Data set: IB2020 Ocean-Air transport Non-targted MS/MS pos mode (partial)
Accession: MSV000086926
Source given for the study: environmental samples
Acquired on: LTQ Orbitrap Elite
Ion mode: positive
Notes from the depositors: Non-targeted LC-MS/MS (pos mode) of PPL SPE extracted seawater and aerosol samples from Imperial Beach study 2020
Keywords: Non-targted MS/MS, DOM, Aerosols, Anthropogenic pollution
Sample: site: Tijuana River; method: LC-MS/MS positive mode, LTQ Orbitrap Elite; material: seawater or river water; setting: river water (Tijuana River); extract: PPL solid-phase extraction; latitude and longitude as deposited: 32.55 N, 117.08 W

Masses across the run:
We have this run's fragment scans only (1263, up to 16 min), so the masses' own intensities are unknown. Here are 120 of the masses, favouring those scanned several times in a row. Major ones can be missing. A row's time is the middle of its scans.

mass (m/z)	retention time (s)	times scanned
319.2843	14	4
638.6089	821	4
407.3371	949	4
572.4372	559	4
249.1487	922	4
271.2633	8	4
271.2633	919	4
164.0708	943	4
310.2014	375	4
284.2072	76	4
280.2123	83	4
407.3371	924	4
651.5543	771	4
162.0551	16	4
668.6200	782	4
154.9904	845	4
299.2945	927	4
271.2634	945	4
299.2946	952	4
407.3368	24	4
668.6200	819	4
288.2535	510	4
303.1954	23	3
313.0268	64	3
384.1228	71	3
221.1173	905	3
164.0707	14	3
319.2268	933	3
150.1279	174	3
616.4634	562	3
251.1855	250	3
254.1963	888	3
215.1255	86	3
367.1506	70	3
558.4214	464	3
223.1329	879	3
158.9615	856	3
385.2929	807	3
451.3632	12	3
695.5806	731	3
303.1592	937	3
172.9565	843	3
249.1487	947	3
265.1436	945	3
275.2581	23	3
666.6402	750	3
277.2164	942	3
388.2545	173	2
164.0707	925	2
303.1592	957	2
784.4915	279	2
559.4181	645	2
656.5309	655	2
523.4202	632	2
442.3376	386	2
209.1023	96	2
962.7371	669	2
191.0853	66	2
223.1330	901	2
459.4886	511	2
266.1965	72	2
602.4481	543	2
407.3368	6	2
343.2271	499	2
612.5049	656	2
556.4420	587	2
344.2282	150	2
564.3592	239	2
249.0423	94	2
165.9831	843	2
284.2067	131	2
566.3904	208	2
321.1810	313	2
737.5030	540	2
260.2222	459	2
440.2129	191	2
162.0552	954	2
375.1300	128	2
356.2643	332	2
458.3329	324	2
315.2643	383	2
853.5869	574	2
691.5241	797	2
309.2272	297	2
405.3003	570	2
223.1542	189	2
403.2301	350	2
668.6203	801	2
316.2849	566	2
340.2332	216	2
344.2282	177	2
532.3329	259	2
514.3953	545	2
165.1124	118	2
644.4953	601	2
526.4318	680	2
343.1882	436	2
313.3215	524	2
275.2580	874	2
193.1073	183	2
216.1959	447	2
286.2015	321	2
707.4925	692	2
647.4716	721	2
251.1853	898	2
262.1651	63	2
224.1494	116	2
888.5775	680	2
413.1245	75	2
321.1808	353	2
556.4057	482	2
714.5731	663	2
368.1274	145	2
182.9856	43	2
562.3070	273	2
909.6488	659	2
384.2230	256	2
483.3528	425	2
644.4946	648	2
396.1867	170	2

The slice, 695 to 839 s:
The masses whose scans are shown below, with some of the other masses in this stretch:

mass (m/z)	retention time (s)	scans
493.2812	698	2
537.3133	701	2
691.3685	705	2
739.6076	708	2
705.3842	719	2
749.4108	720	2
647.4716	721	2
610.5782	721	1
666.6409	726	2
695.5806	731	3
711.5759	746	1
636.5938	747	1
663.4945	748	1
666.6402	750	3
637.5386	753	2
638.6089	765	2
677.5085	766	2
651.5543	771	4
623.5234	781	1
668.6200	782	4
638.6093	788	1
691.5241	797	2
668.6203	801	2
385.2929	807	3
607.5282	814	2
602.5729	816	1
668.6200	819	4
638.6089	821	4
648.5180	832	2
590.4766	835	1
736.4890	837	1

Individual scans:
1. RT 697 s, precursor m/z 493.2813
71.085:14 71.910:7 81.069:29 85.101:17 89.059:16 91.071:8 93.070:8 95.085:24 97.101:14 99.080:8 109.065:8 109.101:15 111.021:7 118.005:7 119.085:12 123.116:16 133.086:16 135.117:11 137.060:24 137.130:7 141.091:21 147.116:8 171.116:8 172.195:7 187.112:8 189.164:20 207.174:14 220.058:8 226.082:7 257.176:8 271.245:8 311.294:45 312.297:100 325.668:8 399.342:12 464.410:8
C22H46NaO8S+; most likely C22H46O8S as [M+Na]+. No structure assigned. A better scan would help confirm this.
Annotated peaks:
  m/z 71.085 C5H11+
  m/z 81.069 C6H9+
  m/z 85.101 C6H13+
  m/z 89.059 C4H9O2+
  m/z 93.070 C7H9+
  m/z 95.085 C7H11+
  m/z 97.101 C7H13+
  m/z 99.080 C6H11O+
  m/z 109.065 C7H9O+
  m/z 109.101 C8H13+
  m/z 119.085 C9H11+
  m/z 123.116 C9H15+
  m/z 133.086 C6H13O3+
  m/z 135.117 C10H15+
  m/z 137.060 C8H9O2+
  m/z 141.091 C8H13O2+
  m/z 147.116 C11H15+
  m/z 171.116 C13H15+
  m/z 187.112 C13H15O+
  m/z 189.164 C14H21+
  m/z 207.174 C14H23O+
  m/z 271.245 C17H35S+
  m/z 311.294 C20H39O2+

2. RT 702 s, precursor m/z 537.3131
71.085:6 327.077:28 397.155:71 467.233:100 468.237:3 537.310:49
Tentative composition C33H46O4P+. Class: Organic phosphoric acids and derivatives.
Candidates for C33H45O4P [M+H]+, with the chance of each:
  tris[4-(2-methylbutan-2-yl)phenyl] phosphate, CCC(C)(C)c1ccc(OP(=O)(Oc2ccc(C(C)(C)CC)cc2)Oc2ccc(C(C)(C)CC)cc2)cc1: 0.36
  tris[2-(2-methylbutan-2-yl)phenyl] phosphate, CCC(C)(C)c1ccccc1OP(=O)(Oc1ccccc1C(C)(C)CC)Oc1ccccc1C(C)(C)CC: 0.10
  tris(2-pentylphenyl) phosphate, CCCCCc1ccccc1OP(=O)(Oc1ccccc1CCCCC)Oc1ccccc1CCCCC: 0.04
  tris(4-pentylphenyl) phosphate, CCCCCc1ccc(OP(=O)(Oc2ccc(CCCCC)cc2)Oc2ccc(CCCCC)cc2)cc1: 0.04
  none of these: 0.46
Annotated peaks:
  m/z 71.085 C5H11+
  m/z 327.077 C18H16O4P+
  m/z 397.155 C23H26O4P+ loss of C10H20
  m/z 467.233 C28H36O4P+ loss of C5H10
  m/z 537.310 precursor

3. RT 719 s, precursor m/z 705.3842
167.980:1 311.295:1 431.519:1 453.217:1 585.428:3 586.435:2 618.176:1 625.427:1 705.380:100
Tentative composition C36H58NaO12+. A better scan would help confirm this.

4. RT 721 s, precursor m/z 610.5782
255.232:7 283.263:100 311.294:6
Tentative composition C38H76NO4+.
Candidates for C38H76NO4 [M]+, with the chance of each:
  bis(2-hexadecanoyloxyethyl)-dimethylazanium, CCCCCCCCCCCCCCCC(=O)OCC[N+](C)(C)CCOC(=O)CCCCCCCCCCCCCCC: 0.36
  none of these: 0.64
Annotated peaks:
  m/z 255.232 C16H31O2+
  m/z 283.263 C18H35O2+
  m/z 311.294 C20H39O2+

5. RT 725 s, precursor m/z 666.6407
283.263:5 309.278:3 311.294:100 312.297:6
Tentative composition C42H84NO4+.
Annotated peaks:
  m/z 311.294 C20H39O2+

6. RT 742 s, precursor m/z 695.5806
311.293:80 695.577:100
Formula candidates: C46H79O2S+ 0.54; C42H79O7+ 0.16. Top candidate: [M+H]+ of C46H78O2S. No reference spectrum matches.

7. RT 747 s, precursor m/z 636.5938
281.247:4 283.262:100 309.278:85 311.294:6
C40H78NO4+; most likely C40H78NO4 as [M]+. No structure assigned. Class: Fatty Acyls.
Candidates for C40H78NO4 [M]+, with the chance of each:
  CCCCCCCCC=CCCCCCCCC(=O)OCC[N+](C)(C)CCOC(=O)CCCCCCCCCCCCCCC (in silico): 0.21
  none of these: 0.79
Annotated peaks:
  m/z 281.247 C18H33O2+
  m/z 283.262 C18H35O2+
  m/z 309.278 C20H37O2+
  m/z 311.294 C20H39O2+

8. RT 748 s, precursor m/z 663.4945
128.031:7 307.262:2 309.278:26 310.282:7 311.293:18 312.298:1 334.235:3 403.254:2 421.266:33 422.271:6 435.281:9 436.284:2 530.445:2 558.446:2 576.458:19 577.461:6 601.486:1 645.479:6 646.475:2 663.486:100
C36H68N2NaO7+; most likely C36H68N2O7 as [M+Na]+. No structure assigned. Class: Carboxylic acids and derivatives.
Candidates for C36H68N2O7 [M+Na]+, with the chance of each:
  CC(C)CCCCCCCCCCCC(=O)OC(CCCCCCCCCCC(C)C)CC(=O)NCC(=O)NC(CO)C(=O)O: 0.15
  CC(C)CCCCCCCCCCCC(CC(=O)NCC(=O)NC(CO)C(=O)O)OC(=O)CCCCCCCCCCC(C)C (in silico): 0.06
  Topostin D (D640), CCCCCCCCCCCCCC(CC(=O)NCC(=O)NC(CO)C(=O)O)OC(=O)CCCCCCCCCCCC(C)C: 0.05
  NAGlySer 15:0/16:0, CCCCCCCCCCCCCCC(=O)OC(CCCCCCCC)CCCCCCC(=O)NCC(=O)NC(CO)C(=O)O: 0.05
  CCCCCCCCCCCCCC(=O)OC(CCCCCCCC)CCCCCCCC(=O)NCC(=O)NC(CO)C(=O)O: 0.04
  none of these: 0.65
Annotated peaks:
  m/z 128.031 C3H7NNaO3+
  m/z 307.262 C20H35O2+
  m/z 309.278 C20H37O2+
  m/z 311.293 C20H39O2+
  m/z 403.254 C21H36N2NaO4+
  m/z 421.266 C21H38N2NaO5+
  m/z 435.281 C22H40N2NaO5+
  m/z 558.446 C33H61NNaO4+ loss of C3H7NO3
  m/z 576.458 C33H63NNaO5+ loss of C3H5NO2
  m/z 645.479 C36H66N2NaO6+ loss of H2O
  m/z 663.486 precursor

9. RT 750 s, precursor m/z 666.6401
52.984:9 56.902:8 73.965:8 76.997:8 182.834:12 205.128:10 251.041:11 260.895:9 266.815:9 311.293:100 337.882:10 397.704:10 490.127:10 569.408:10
Tentative composition C42H84NO4+.
Annotated peaks:
  m/z 311.293 C20H39O2+

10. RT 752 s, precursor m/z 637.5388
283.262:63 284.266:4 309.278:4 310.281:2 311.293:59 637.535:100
Formula candidates: C39H73O6+ 0.23; C37H74NaO6+ 0.08. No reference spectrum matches.

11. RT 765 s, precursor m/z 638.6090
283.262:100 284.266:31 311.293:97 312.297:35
Tentative composition C40H80NO4+.
Annotated peaks:
  m/z 283.262 C18H35O2+
  m/z 311.293 C20H39O2+

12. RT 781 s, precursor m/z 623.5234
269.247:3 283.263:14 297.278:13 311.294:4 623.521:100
Tentative composition C36H72NaO6+. Another ion of the same compound would help confirm this.
Annotated peaks:
  m/z 269.247 C17H33O2+
  m/z 283.263 C18H35O2+
  m/z 297.278 C19H37O2+
  m/z 311.294 C20H39O2+
  m/z 623.521 precursor

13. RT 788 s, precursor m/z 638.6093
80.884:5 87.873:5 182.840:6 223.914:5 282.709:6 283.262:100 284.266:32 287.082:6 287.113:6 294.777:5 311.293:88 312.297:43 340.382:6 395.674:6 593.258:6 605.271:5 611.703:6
Tentative composition C40H80NO4+. A better scan would help confirm this.
Annotated peaks:
  m/z 283.262 C18H35O2+
  m/z 311.293 C20H39O2+

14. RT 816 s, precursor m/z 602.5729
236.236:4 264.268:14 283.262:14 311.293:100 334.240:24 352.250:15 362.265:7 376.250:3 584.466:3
Formula candidates: C36H76NO5+ 0.61. Top candidate: [M+NH4]+ of C36H72O5. If C36H76NO5+: peaks explained: 311.293 C20H39O2+, 283.262 C18H35O2+, 264.268 C18H34N+, 236.236 C16H30N+. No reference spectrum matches.

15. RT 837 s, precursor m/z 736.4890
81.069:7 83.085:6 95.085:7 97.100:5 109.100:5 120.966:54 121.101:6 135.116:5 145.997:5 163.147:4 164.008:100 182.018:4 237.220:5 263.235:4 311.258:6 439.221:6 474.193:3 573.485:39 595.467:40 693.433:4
C39H72NNaO8P+; most likely C39H72NO8P as [M+Na]+. No structure assigned. Class: Glycerophospholipids.
Annotated peaks:
  m/z 81.069 C6H9+
  m/z 83.085 C6H11+
  m/z 95.085 C7H11+
  m/z 97.100 C7H13+
  m/z 109.100 C8H13+
  m/z 121.101 C9H13+
  m/z 135.116 C10H15+
  m/z 145.997 C2H6NNaO3P+
  m/z 164.008 C2H8NNaO4P+
  m/z 237.220 C16H29O+
  m/z 311.258 C19H35O3+
  m/z 595.467 C37H64NaO4+ loss of C2H8NO4P

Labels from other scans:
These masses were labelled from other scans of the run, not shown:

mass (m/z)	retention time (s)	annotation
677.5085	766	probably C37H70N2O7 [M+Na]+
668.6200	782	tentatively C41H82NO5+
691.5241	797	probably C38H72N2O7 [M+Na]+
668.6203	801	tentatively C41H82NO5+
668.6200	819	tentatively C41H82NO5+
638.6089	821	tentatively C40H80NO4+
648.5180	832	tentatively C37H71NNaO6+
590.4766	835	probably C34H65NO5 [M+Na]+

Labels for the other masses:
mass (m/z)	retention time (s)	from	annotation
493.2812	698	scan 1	probably C22H46O8S [M+Na]+
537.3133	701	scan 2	tentatively C33H46O4P+
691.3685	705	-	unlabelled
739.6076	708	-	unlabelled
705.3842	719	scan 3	tentatively C36H58NaO12+
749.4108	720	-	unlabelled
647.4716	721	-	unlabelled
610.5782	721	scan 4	tentatively C38H76NO4+
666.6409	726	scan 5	tentatively C42H84NO4+
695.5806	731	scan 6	unlabelled
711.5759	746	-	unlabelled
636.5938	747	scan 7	probably C40H78NO4 [M]+
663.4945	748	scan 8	probably C36H68N2O7 [M+Na]+
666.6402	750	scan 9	tentatively C42H84NO4+
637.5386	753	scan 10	unlabelled
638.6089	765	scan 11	tentatively C40H80NO4+
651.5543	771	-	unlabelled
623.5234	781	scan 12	tentatively C36H72NaO6+
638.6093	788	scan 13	tentatively C40H80NO4+
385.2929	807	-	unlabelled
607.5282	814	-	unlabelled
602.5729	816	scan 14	unlabelled
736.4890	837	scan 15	probably C39H72NO8P [M+Na]+